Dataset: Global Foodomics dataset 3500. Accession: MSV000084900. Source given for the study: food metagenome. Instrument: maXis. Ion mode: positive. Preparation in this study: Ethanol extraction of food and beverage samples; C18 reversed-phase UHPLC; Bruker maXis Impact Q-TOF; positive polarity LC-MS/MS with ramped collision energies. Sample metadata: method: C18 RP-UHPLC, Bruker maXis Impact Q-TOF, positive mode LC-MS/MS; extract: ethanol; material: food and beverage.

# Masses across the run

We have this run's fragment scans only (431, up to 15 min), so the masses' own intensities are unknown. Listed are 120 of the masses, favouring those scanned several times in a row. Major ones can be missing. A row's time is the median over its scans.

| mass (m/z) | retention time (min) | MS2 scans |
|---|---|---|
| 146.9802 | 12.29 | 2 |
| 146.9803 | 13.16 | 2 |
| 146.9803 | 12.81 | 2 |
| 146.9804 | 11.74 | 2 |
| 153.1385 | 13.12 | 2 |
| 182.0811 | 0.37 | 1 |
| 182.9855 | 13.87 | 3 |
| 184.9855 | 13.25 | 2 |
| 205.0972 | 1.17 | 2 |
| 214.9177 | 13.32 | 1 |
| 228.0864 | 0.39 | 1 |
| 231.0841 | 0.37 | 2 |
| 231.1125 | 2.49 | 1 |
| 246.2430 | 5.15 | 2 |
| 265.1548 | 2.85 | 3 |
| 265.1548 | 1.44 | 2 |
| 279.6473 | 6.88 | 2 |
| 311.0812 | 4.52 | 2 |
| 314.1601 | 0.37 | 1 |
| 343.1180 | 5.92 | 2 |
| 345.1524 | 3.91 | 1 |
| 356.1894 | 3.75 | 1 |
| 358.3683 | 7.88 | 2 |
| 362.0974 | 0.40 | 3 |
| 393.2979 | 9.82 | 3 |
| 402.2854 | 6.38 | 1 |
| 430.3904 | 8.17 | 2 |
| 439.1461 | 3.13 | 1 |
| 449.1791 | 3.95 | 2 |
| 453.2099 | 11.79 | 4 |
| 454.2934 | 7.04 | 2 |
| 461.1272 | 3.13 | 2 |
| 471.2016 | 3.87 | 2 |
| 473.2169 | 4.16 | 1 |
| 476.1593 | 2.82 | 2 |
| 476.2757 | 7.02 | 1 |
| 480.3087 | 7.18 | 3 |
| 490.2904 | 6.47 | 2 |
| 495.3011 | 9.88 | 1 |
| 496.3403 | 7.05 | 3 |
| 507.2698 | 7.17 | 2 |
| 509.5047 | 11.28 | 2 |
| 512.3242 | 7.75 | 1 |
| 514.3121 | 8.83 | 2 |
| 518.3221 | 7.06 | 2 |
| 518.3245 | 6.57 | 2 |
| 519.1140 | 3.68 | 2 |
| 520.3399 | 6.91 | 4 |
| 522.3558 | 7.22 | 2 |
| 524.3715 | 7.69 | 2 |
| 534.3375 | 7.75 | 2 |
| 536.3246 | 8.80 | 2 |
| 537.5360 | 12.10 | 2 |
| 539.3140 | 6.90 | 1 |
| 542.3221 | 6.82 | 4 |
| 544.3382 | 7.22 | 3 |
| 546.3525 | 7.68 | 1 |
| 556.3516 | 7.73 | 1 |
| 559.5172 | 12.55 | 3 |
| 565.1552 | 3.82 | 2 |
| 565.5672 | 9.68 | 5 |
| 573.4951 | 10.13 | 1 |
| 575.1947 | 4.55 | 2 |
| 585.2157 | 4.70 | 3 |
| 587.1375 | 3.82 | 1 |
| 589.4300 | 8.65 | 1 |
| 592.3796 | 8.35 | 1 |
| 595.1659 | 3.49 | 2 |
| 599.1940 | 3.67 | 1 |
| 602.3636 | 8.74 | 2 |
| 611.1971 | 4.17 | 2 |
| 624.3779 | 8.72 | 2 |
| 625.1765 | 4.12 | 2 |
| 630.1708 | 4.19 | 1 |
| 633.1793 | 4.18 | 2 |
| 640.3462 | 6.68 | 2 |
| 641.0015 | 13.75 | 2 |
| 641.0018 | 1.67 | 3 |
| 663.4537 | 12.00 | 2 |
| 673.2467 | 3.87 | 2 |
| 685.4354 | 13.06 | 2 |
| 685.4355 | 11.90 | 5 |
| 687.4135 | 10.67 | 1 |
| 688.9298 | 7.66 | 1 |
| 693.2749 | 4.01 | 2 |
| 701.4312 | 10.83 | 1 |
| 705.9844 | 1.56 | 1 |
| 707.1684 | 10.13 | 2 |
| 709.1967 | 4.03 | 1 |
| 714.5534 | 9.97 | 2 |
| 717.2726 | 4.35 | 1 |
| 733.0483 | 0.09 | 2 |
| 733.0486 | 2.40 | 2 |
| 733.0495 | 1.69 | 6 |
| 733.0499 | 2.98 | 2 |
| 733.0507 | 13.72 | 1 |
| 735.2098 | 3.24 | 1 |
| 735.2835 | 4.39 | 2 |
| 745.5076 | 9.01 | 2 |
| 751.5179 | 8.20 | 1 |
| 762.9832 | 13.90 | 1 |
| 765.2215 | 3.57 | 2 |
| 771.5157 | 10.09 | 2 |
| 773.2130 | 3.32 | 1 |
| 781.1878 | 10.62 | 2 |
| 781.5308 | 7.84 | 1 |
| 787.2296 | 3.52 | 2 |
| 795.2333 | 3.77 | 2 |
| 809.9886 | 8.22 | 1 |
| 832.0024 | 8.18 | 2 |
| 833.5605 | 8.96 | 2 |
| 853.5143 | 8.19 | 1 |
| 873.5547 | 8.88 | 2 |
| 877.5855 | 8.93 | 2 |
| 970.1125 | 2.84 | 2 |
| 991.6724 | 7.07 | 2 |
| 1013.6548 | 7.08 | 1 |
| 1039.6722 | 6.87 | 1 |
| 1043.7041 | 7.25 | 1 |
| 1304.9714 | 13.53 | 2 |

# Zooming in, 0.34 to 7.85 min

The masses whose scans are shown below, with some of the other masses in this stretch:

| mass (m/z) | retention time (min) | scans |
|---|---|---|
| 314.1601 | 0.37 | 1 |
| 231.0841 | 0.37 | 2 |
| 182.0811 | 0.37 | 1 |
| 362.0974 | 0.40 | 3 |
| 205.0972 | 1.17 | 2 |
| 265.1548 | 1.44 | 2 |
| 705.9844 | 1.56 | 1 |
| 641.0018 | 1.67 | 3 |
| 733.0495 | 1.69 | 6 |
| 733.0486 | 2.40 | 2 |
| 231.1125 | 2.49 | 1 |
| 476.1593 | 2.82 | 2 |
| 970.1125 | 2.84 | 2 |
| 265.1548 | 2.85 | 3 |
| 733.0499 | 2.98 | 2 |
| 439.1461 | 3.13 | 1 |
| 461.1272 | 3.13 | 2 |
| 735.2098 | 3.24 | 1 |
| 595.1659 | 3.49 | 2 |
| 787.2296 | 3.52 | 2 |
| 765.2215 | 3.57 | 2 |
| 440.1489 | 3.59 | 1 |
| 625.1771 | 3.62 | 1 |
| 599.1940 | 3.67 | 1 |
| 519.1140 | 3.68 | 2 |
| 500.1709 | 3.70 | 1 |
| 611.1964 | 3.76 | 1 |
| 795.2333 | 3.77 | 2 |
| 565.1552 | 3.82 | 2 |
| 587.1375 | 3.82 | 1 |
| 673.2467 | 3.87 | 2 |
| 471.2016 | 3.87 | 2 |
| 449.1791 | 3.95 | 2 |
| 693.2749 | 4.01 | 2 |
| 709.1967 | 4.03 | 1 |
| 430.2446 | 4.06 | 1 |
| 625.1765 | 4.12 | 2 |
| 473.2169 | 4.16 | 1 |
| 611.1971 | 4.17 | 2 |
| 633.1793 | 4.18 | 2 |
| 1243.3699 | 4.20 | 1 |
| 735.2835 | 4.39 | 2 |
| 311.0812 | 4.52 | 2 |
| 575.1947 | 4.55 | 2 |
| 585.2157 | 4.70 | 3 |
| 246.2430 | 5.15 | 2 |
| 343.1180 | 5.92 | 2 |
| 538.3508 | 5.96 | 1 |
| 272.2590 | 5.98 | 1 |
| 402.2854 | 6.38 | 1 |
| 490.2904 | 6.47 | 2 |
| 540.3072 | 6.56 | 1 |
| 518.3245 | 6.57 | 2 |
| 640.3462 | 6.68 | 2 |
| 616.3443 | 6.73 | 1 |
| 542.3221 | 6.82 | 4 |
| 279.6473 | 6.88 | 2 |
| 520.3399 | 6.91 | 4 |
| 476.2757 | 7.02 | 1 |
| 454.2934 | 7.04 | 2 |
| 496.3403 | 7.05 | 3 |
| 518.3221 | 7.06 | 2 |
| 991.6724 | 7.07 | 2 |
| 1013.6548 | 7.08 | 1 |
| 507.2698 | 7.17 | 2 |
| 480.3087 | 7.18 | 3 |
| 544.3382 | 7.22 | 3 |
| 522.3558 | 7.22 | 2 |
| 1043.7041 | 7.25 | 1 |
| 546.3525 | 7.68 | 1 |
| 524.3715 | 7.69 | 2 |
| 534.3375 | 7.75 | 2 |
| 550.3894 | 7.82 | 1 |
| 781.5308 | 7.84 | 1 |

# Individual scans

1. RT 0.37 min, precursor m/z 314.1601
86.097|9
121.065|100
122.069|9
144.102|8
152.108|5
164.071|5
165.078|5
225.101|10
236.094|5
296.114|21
Candidate ion formulas, none certain: C15H24NO6+ 0.57. Assuming C15H24NO6+: assigned product ions: 164.071 C9H10NO2+, 144.102 C7H14NO2+, 121.065 C8H9O+, 86.097 C5H12N+.

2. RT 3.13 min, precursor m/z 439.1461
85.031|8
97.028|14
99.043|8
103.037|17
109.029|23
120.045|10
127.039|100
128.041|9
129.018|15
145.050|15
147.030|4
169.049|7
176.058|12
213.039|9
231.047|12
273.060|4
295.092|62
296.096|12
C17H27O13+; most likely C17H26O13 as [M+H]+. No structure assigned. This ion alone may not settle the call.
Assigned peaks:
- 273.060 C11H13O8+
- 213.039 C9H9O6+
- 169.049 C8H9O4+
- 147.030 C5H7O5+
- 145.050 C6H9O4+
- 129.018 C5H5O4+
- 127.039 C6H7O3+
- 109.029 C6H5O2+
- 97.028 C5H5O2+

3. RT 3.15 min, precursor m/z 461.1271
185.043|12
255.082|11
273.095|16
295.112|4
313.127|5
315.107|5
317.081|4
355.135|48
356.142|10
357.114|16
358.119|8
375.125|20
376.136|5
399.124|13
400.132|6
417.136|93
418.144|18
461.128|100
Appears at about the same time as scan 2, and together they fit one molecule, C17H26O13, as [M+H]+ there and [M+Na]+ here. So this ion is probably C17H26NaO13+.
Assigned peaks:
- 461.128 C17H26NaO13+ (precursor)
- 417.136 C16H26NaO11+
- 375.125 C14H24NaO10+
- 273.095 C10H18NaO7+

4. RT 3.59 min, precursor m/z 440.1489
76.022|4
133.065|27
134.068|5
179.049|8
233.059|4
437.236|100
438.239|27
The ion is C19H26N3O7S+. A better scan would help confirm this. Much of the strong signal is not assigned to this ion.

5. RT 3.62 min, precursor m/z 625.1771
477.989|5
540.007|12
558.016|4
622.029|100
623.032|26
The ion is C28H33O16+. Much of the strong signal is not assigned to this ion.

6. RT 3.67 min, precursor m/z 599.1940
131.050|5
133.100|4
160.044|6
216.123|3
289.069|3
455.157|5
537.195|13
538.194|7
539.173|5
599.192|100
C25H36NaO15+; most likely C25H36O15 as [M+Na]+. No structure assigned. A better scan would help confirm this.
Candidates for C25H36O15 [M+Na]+, with the chance of each:
- CC(O)(CC(=O)O)CC(=O)OCC1OC(OCCc2ccc(O)cc2)C(OC2OCC(O)(CO)C2O)C(O)C1O 40%
- CC(O)(CC(=O)O)CC(=O)OCC1OC(OCCc2ccc(O)cc2)C(O)C(OC2OCC(O)C(O)C2O)C1O (in silico) 3%
- none of these 57%
Assigned peaks:
- 599.192 C25H36NaO15+ (precursor)
- 539.173 C23H32NaO13+
- 537.195 C24H34NaO12+
- 289.069 C13H14NaO6+
- 131.050 C9H7O+

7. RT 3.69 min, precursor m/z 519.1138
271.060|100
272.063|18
[M+H]+ of C24H22O13; probably O=C(O)CC(=O)OCC1OC(Oc2cc(O)c3c(=O)cc(-c4ccc(O)cc4)oc3c2)C(O)C(O)C1O or a near isomer.
Assigned peaks:
- 271.060 C15H11O5+

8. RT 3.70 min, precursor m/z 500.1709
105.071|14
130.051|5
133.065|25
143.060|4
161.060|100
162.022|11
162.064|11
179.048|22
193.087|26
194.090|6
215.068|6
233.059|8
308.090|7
[M+H]+ of C21H29N3O9S; a weak lead is S-sinapylglutathione, COc1cc(C=CCSCC(NC(=O)CCC(N)C(=O)O)C(=O)NCC(=O)O)cc(OC)c1O or something close to it.
Candidates for C21H29N3O9S [M+H]+, with the chance of each:
- S-sinapylglutathione, COc1cc(C=CCSCC(NC(=O)CCC(N)C(=O)O)C(=O)NCC(=O)O)cc(OC)c1O 43%
- sinapyl-glutathione, COc1cc(C=CCNC(CCC(=O)NC(CS)C(=O)NCC(=O)O)C(=O)O)cc(OC)c1O 6%
- none of these 51%
Assigned peaks:
- 308.090 C10H18N3O6S+
- 193.087 C11H13O3+
- 162.022 C5H8NO3S+
- 161.060 C10H9O2+
- 143.060 C9H7N2+
- 133.065 C9H9O+
- 130.051 C5H8NO3+
- 105.071 C8H9+

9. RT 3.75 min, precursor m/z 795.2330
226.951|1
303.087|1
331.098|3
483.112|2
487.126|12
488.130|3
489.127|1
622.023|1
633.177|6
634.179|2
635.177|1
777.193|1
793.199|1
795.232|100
C34H44NaO20+; most likely C34H44O20 as [M+Na]+. No structure assigned.
Candidates for C34H44O20 [M+Na]+, with the chance of each:
- COc1cc(C2Oc3cc(O)cc(OC4OC(CO)C(O)C(O)C4O)c3C=C2OC2OC(COC3OC(C)C(O)C(O)C3O)C(O)C(O)C2O)ccc1O 8%
- COc1cc(C2CC(=O)c3c(O)cc(OC4OC(CO)C(O)C(O)C4O)cc3O2)ccc1OC1OC(COC2OC(C)C(O)C(O)C2O)C(O)C(O)C1O 4%
- none of these 88%
Assigned peaks:
- 795.232 C34H44NaO20+ (precursor)
- 331.098 C21H15O4+
- 303.087 C16H15O6+

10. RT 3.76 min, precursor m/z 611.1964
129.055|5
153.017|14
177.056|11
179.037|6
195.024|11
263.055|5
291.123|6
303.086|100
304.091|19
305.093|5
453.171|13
[M+H]+ of C28H34O15; a weak lead is Hesperidin, COc1ccc(C2CC(=O)c3c(O)cc(OC4OC(COC5OC(C)C(O)C(O)C5O)C(O)C(O)C4O)cc3O2)cc1O or something close to it. A better scan would help confirm this.
Candidates for C28H34O15 [M+H]+, with the chance of each:
- Hesperidin, COc1ccc(C2CC(=O)c3c(O)cc(OC4OC(COC5OC(C)C(O)C(O)C5O)C(O)C(O)C4O)cc3O2)cc1O 6%
- Neohesperidin, COc1ccc(C2CC(=O)c3c(O)cc(OC4OC(CO)C(O)C(O)C4OC4OC(C)C(O)C(O)C4O)cc3O2)cc1O 5%
- COc1ccc(C2CC(=O)c3c(O)cc(O)cc3O2)cc1OC1OC(COC2OC(C)C(O)C(O)C2O)C(O)C(O)C1O 5%
- COc1ccc(C2CC(=O)c3c(O)cc(OC4OC(C)C(O)C(O)C4OC4OC(CO)C(O)C(O)C4O)cc3O2)cc1O 4%
- none of these 80%
Assigned peaks:
- 303.086 C16H15O6+
- 291.123 C16H19O5+
- 263.055 C13H11O6+
- 177.056 C10H9O3+
- 129.055 C6H9O3+

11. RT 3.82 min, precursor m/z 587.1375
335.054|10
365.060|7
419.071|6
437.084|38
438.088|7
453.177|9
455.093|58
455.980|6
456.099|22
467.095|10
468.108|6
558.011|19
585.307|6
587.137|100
The ion is C26H28NaO14+. This ion alone may not settle the call.

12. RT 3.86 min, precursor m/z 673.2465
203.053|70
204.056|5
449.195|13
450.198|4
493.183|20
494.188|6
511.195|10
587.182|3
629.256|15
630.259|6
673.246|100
[M+Na]+ of C32H42O14; a weak lead is CC1(C)OC2CC(=O)OCC23C1CC(=O)C1(C)C3CCC(C)(C(OC2OC(CO)C(O)C(O)C2O)c2ccoc2)C12OC2C(=O)O or something close to it.
Assigned peaks:
- 673.246 C32H42NaO14+ (precursor)
- 629.256 C31H42NaO12+
- 511.195 C26H32NaO9+
- 493.183 C26H30NaO8+
- 203.053 C6H12NaO6+

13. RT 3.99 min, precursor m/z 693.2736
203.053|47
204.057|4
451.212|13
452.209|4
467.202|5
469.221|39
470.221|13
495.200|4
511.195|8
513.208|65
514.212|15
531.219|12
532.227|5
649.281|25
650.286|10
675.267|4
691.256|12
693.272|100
[M+Na]+ of C32H46O15; a weak lead is CC(C)(O)C1CC(=O)C2(C)C(CCC(C)(C(OC3OC(CO)C(O)C(O)C3O)c3ccoc3)C23OC3C(=O)O)C1(C)C(O)CC(=O)O or something close to it.
Assigned peaks:
- 693.272 C32H46NaO15+ (precursor)
- 649.281 C31H46NaO13+
- 531.219 C26H36NaO10+
- 513.208 C26H34NaO9+
- 511.195 C26H32NaO9+
- 495.200 C26H32NaO8+
- 203.053 C6H12NaO6+

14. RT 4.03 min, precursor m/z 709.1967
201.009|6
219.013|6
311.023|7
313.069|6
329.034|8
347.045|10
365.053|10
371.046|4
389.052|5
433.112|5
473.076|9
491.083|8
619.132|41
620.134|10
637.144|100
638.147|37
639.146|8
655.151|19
Ion formula probably C32H37O18+.

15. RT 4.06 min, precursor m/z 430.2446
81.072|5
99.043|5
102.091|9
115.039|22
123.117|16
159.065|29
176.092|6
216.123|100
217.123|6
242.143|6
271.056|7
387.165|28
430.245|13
Likely COC(=O)CCC(=O)OCCN1C(C)(C)CC(OC(=O)CCC(=O)OC)CC1(C)C (C21H35NO8, [M+H]+).
Candidates for C21H35NO8 [M+H]+, with the chance of each:
- COC(=O)CCC(=O)OCCN1C(C)(C)CC(OC(=O)CCC(=O)OC)CC1(C)C 77%
- none of these 23%
Assigned peaks:
- 430.245 C21H36NO8+ (precursor)
- 217.123 C14H17O2+
- 216.123 C10H18NO4+
- 176.092 C7H14NO4+
- 159.065 C7H11O4+
- 123.117 C9H15+
- 115.039 C5H7O3+
- 102.091 C5H12NO+

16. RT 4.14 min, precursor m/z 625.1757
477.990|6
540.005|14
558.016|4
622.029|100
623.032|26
The ion is C28H33O16+. Much of the strong signal is not assigned to this ion.

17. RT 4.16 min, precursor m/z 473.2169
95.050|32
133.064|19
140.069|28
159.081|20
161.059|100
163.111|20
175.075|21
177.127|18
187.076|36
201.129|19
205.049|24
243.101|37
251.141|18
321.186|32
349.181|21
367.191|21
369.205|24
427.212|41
C26H33O8+; most likely C26H32O8 as [M+H]+. No structure assigned.
Candidates for C26H32O8 [M+H]+, with the chance of each:
- CC1(C)OC2CC(=O)OCC23C1CC(O)C1(C)C3CCC2(C)C(c3ccoc3)OC(=O)C3OC321 40%
- none of these 60%
Assigned peaks:
- 427.212 C25H31O6+
- 369.205 C23H29O4+
- 367.191 C23H27O4+
- 349.181 C23H25O3+
- 321.186 C22H25O2+
- 243.101 C15H15O3+
- 205.049 C11H9O4+
- 187.076 C12H11O2+
- 177.127 C12H17O+
- 175.075 C11H11O2+
- 163.111 C11H15O+
- 161.059 C10H9O2+
- 159.081 C11H11O+
- 95.050 C6H7O+

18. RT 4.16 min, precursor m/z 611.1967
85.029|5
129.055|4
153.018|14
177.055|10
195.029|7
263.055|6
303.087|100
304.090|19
[M+H]+ of C28H34O15; a weak lead is Hesperidin, COc1ccc(C2CC(=O)c3c(O)cc(OC4OC(COC5OC(C)C(O)C(O)C5O)C(O)C(O)C4O)cc3O2)cc1O or something close to it.
Assigned peaks:
- 303.087 C16H15O6+
- 263.055 C13H11O6+
- 195.029 C9H7O5+
- 177.055 C10H9O3+
- 153.018 C7H5O4+
- 129.055 C6H9O3+
- 85.029 C4H5O2+

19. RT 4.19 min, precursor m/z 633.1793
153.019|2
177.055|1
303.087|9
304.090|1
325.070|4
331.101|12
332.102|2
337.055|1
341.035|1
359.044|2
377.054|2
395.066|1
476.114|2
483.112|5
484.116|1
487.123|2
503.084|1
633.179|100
Appears at about the same time as scan 18, and together they fit one molecule, C28H34O15, as [M+H]+ there and [M+Na]+ here. Without that clue: [M+Na]+ of C28H34O15; probably Neohesperidin, COc1ccc(C2CC(=O)c3c(O)cc(OC4OC(CO)C(O)C(O)C4OC4OC(C)C(O)C(O)C4O)cc3O2)cc1O or a near isomer.
Candidates for C28H34O15 [M+Na]+, with the chance of each:
- Neohesperidin, COc1ccc(C2CC(=O)c3c(O)cc(OC4OC(CO)C(O)C(O)C4OC4OC(C)C(O)C(O)C4O)cc3O2)cc1O 10%
- Hesperidin, COc1ccc(C2CC(=O)c3c(O)cc(OC4OC(COC5OC(C)C(O)C(O)C5O)C(O)C(O)C4O)cc3O2)cc1O 6%
- COc1cc(C2CC(=O)c3c(O)cc(OC4OC(CO)C(O)C(O)C4OC4OC(C)C(O)C(O)C4O)cc3O2)ccc1O 6%
- COc1ccc(C=CC(=O)c2c(O)cc(OC3OC(CO)C(O)C(O)C3OC3OC(C)C(O)C(O)C3O)cc2O)cc1O 6%
- Clematin, COc1cc(C2CC(=O)c3c(O)cc(OC4OC(COC5OC(C)C(O)C(O)C5O)C(O)C(O)C4O)cc3O2)ccc1O 4%
- none of these 68%
Assigned peaks:
- 633.179 C28H34NaO15+ (precursor)
- 476.114 C17H25NaO14+•
- 359.044 C8H16NaO14+
- 341.035 C10H13O13+
- 337.055 C15H13O9+
- 331.101 C12H20NaO9+
- 325.070 C18H13O6+
- 303.087 C16H15O6+
- 177.055 C10H9O3+
- 153.019 C7H5O4+

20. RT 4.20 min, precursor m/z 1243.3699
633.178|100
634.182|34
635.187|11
Elutes with scan 19, and the two masses fit one molecule, C28H34O15, as [M+Na]+ there and [2M+Na]+ here. That would make the ion C56H68NaO30+.

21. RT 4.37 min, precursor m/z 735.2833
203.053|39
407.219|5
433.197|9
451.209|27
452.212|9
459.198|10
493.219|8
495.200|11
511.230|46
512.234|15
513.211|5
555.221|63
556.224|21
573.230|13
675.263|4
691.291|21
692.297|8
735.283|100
[M+Na]+ of C34H48O16; a weak lead is Nomilinic acid glycoside, CC(=O)OC(CC(=O)O)C1(C)C(C(C)(C)O)CC(=O)C2(C)C1CCC(C)(C(OC1OC(CO)C(O)C(O)C1O)c1ccoc1)C21OC1C(=O)O or something close to it.
Candidates for C34H48O16 [M+Na]+, with the chance of each:
- Nomilinic acid glycoside, CC(=O)OC(CC(=O)O)C1(C)C(C(C)(C)O)CC(=O)C2(C)C1CCC(C)(C(OC1OC(CO)C(O)C(O)C1O)c1ccoc1)C21OC1C(=O)O 15%
- none of these 85%
Assigned peaks:
- 735.283 C34H48NaO16+ (precursor)
- 675.263 C32H44NaO14+
- 573.230 C28H38NaO11+
- 555.221 C28H36NaO10+
- 511.230 C27H36NaO8+
- 495.200 C26H32NaO8+
- 493.219 C27H34NaO7+
- 459.198 C23H32NaO8+
- 451.209 C25H32NaO6+
- 433.197 C25H30NaO5+
- 407.219 C24H32NaO4+
- 203.053 C6H12NaO6+

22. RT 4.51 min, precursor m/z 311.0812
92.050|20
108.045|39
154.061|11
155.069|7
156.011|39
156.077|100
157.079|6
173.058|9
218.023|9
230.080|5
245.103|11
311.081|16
Likely Sulfadimethoxine, COc1cc(NS(=O)(=O)c2ccc(N)cc2)nc(OC)n1 (C12H14N4O4S, [M+H]+).
Candidates for C12H14N4O4S [M+H]+, with the chance of each:
- Sulfadimethoxine, COc1cc(NS(=O)(=O)c2ccc(N)cc2)nc(OC)n1 79%
- sulphamoprine, COc1cc(OC)nc(NS(=O)(=O)c2ccc(N)cc2)n1 9%
- Sulfadoxine, COc1ncnc(NS(=O)(=O)c2ccc(N)cc2)c1OC 5%
- none of these 7%
Assigned peaks:
- 311.081 C12H15N4O4S+ (precursor)
- 245.103 C12H13N4O2+
- 218.023 C6H8N3O4S+
- 156.077 C6H10N3O2+
- 156.011 C6H6NO2S+
- 154.061 C6H8N3O2+
- 108.045 C6H6NO+
- 92.050 C6H6N+

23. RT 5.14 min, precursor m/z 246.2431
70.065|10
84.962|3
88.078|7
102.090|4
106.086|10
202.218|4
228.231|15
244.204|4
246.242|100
The ion is C14H32NO2+. A better scan would help confirm this.

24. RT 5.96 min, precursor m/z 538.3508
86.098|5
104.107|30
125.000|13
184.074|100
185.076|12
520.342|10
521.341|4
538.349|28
Probably LPC 18:1;O, C26H52NO8P, as [M+H]+.
Assigned peaks:
- 538.349 C26H53NO8P+ (precursor)
- 520.342 C26H51NO7P+
- 184.074 C5H15NO4P+
- 125.000 C2H6O4P+
- 104.107 C5H14NO+

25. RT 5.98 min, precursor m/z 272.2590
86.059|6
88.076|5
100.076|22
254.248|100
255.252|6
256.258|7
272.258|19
C16H34NO2+; most likely C16H33NO2 as [M+H]+. No structure assigned.
Candidates for C16H33NO2 [M+H]+, with the chance of each:
- CCCCCCCCCCCCN1CCOC(O)C1 (in silico) 11%
- none of these 89%
Assigned peaks:
- 272.258 C16H34NO2+ (precursor)
- 254.248 C16H32NO+
- 100.076 C5H10NO+
- 88.076 C4H10NO+

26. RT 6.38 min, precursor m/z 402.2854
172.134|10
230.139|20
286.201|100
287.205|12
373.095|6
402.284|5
[M+H]+ of C21H39NO6; best candidate, uncertain: butyl 3-[bis(3-butoxy-3-oxopropyl)amino]propanoate, CCCCOC(=O)CCN(CCC(=O)OCCCC)CCC(=O)OCCCC.
Candidates for C21H39NO6 [M+H]+, with the chance of each:
- butyl 3-[bis(3-butoxy-3-oxopropyl)amino]propanoate, CCCCOC(=O)CCN(CCC(=O)OCCCC)CCC(=O)OCCCC 54%
- CC(C)COC(=O)CCN(CCC(=O)OCC(C)C)CCC(=O)OCC(C)C 9%
- none of these 37%
Assigned peaks:
- 402.284 C21H40NO6+ (precursor)
- 286.201 C15H28NO4+
- 230.139 C11H20NO4+
- 172.134 C9H18NO2+

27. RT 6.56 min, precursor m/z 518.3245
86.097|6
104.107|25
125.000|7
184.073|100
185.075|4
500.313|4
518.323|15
Lipid: LPC 18:3 (C26H48NO7P, [M+H]+). The chain is known only by its carbons and double bonds.
Assigned peaks:
- 518.323 C26H49NO7P+ (precursor)
- 500.313 C26H47NO6P+
- 184.073 C5H15NO4P+
- 125.000 C2H6O4P+
- 104.107 C5H14NO+
- 86.097 C5H12N+

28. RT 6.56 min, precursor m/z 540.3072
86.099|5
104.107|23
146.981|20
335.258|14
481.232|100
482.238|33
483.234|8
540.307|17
Elutes with scan 27, and together they fit one molecule, C26H48NO7P, as [M+H]+ there and [M+Na]+ here. The ion is then C26H48NNaO7P+.
Assigned peaks:
- 540.307 C26H48NNaO7P+ (precursor)
- 481.232 C23H39NaO7P+
- 335.258 C21H35O3+
- 146.981 C2H5NaO4P+
- 104.107 C5H14NO+

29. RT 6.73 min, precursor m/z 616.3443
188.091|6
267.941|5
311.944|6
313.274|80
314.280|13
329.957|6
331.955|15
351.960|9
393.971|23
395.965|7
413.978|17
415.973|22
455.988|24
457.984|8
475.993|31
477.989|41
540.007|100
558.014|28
The ion is C27H55NO12P+. Much of the strong signal is not assigned to this ion.

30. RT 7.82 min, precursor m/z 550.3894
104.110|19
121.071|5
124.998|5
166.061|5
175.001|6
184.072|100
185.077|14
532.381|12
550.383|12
Ion formula probably C28H57NO7P+. A better scan would help confirm this.
Assigned peaks:
- 550.383 C28H57NO7P+ (precursor)
- 175.001 C2H8O7P+

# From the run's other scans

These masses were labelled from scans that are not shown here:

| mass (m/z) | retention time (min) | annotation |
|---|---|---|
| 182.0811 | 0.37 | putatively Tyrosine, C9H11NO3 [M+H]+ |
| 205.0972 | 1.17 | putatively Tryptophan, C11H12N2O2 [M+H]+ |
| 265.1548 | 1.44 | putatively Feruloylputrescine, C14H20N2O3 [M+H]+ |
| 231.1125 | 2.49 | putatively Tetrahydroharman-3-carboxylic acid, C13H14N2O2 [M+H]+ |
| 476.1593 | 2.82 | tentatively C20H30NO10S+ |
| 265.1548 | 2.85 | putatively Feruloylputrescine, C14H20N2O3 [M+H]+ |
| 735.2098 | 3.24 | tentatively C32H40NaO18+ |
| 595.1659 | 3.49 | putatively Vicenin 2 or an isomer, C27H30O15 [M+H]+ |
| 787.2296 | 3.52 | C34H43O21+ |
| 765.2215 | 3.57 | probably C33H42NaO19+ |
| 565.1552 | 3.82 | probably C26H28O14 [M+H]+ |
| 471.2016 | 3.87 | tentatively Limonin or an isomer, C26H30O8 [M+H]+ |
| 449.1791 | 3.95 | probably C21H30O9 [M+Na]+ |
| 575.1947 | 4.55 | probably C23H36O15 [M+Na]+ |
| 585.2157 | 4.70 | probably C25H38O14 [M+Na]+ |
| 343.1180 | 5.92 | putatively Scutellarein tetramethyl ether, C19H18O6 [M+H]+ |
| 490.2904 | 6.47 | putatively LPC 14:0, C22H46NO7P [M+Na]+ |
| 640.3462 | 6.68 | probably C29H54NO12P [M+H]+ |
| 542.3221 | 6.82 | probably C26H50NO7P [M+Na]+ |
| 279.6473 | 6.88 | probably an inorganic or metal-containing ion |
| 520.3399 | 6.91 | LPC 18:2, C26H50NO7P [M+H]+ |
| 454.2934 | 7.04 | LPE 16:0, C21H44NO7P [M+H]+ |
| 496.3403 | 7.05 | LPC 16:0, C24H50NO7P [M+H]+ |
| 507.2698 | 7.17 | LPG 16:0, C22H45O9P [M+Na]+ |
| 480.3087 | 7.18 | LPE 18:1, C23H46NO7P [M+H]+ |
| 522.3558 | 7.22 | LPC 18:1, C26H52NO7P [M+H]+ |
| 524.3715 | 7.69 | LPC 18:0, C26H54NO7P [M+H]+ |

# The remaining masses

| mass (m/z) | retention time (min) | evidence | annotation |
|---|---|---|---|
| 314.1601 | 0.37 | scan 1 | unlabelled |
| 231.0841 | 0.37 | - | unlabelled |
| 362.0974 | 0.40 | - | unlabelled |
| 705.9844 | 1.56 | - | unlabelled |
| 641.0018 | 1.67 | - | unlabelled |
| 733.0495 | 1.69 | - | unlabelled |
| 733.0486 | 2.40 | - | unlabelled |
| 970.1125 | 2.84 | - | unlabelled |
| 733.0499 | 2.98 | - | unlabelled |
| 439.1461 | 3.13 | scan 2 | probably C17H26O13 [M+H]+ |
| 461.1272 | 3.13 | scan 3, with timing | probably [M+Na]+ of the molecule that gives 439.1461 (C17H26O13) |
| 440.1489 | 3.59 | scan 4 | probably C19H26N3O7S+ (the spectrum may be mixed) |
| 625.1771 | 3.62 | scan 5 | probably C28H33O16+ (the spectrum may be mixed) |
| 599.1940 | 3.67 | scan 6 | probably C25H36O15 [M+Na]+ |
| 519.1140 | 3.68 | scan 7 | likely O=C(O)CC(=O)OCC1OC(Oc2cc(O)c3c(=O)cc(-c4ccc(O)cc4)oc3c2)C(O)C(O)C1O or an isomer, C24H22O13 [M+H]+ |
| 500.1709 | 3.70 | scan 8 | tentatively S-sinapylglutathione or an isomer, C21H29N3O9S [M+H]+ |
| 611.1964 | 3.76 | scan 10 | tentatively Hesperidin or an isomer, C28H34O15 [M+H]+ |
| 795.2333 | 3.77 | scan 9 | probably C34H44O20 [M+Na]+ |
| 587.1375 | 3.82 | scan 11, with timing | probably [M+Na]+ of the molecule that gives 565.1552 (C26H28O14) |
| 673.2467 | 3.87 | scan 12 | tentatively CC1(C)OC2CC(=O)OCC23C1CC(=O)C1(C)C3CCC(C)(C(OC2OC(CO)C(O)C(O)C2O)c2ccoc2)C12OC2C(=O)O or an isomer, C32H42O14 [M+Na]+ |
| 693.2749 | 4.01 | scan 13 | tentatively CC(C)(O)C1CC(=O)C2(C)C(CCC(C)(C(OC3OC(CO)C(O)C(O)C3O)c3ccoc3)C23OC3C(=O)O)C1(C)C(O)CC(=O)O or an isomer, C32H46O15 [M+Na]+ |
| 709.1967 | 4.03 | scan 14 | tentatively C32H37O18+ |
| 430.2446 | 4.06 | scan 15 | likely COC(=O)CCC(=O)OCCN1C(C)(C)CC(OC(=O)CCC(=O)OC)CC1(C)C, C21H35NO8 [M+H]+, usually a lab contaminant |
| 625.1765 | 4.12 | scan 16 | probably C28H33O16+ (the spectrum may be mixed) |
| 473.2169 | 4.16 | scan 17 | probably C26H32O8 [M+H]+ |
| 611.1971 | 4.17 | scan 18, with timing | tentatively Hesperidin or an isomer, C28H34O15 [M+H]+, though it may just be [M+H]+ of the molecule that gives 633.1793 (likely Neohesperidin or an isomer) |
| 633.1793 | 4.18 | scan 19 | likely Neohesperidin or an isomer, C28H34O15 [M+Na]+ |
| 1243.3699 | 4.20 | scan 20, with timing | probably [2M+Na]+ of the molecule that gives 633.1793 (likely Neohesperidin or an isomer) |
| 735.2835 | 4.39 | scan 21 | tentatively Nomilinic acid glycoside or an isomer, C34H48O16 [M+Na]+ |
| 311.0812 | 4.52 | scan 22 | likely Sulfadimethoxine, C12H14N4O4S [M+H]+, often an added standard |
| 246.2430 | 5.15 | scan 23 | probably C14H32NO2+ |
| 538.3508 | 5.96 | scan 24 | likely LPC 18:1;O, C26H52NO8P [M+H]+ |
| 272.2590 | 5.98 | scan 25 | probably C16H33NO2 [M+H]+ |
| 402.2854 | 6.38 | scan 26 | tentatively butyl 3-[bis(3-butoxy-3-oxopropyl)amino]propanoate, C21H39NO6 [M+H]+, usually a lab contaminant |
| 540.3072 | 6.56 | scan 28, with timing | probably [M+Na]+ of the molecule that gives 518.3245 (LPC 18:3) |
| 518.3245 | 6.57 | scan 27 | LPC 18:3, C26H48NO7P [M+H]+ |
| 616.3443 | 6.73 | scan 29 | probably C27H55NO12P+ (the spectrum may be mixed) |
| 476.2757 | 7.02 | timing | probably [M+Na]+ of the molecule that gives 454.2934 (LPE 16:0) |
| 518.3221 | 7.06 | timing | probably [M+Na]+ of the molecule that gives 496.3403 (LPC 16:0) |
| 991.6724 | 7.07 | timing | probably [2M+H]+ of the molecule that gives 496.3403 (LPC 16:0) |
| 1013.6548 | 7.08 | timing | probably [2M+Na]+ of the molecule that gives 496.3403 (LPC 16:0) |
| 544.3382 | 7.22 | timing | probably [M+Na]+ of the molecule that gives 522.3558 (LPC 18:1) |
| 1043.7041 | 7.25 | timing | probably [2M+H]+ of the molecule that gives 522.3558 (LPC 18:1) |
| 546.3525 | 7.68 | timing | probably [M+Na]+ of the molecule that gives 524.3715 (LPC 18:0) |
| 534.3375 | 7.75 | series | probably an ethoxylated polymer, one of a series with steps of C2H4O |
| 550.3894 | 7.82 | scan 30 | tentatively C28H57NO7P+ |
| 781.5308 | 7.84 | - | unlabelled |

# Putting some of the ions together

- At 3.13 min, 2 masses probably come from one molecule, C17H26O13: 439.1461 [M+H]+ and 461.1272 [M+Na]+.
- At 3.82 min, 2 masses probably come from one molecule, C26H28O14: 565.1552 [M+H]+ and 587.1375 [M+Na]+.
- At 4.18 min, 2 masses probably come from one molecule, likely Neohesperidin or an isomer (C28H34O15): 633.1793 [M+Na]+ and 1243.3699 [2M+Na]+.
- At 6.57 min, 2 masses probably come from one molecule, LPC 18:3 (C26H48NO7P): 518.3245 [M+H]+ and 540.3072 [M+Na]+.
- At 7.04 min, 2 masses probably come from one molecule, LPE 16:0 (C21H44NO7P): 454.2934 [M+H]+ and 476.2757 [M+Na]+.
- At 7.05 min, 4 masses probably come from one molecule, LPC 16:0 (C24H50NO7P): 496.3403 [M+H]+, 518.3221 [M+Na]+, 991.6724 [2M+H]+ and 1013.6548 [2M+Na]+.
- At 7.22 min, 3 masses probably come from one molecule, LPC 18:1 (C26H52NO7P): 522.3558 [M+H]+, 544.3382 [M+Na]+ and 1043.7041 [2M+H]+.
- At 7.69 min, 2 masses probably come from one molecule, LPC 18:0 (C26H54NO7P): 524.3715 [M+H]+ and 546.3525 [M+Na]+.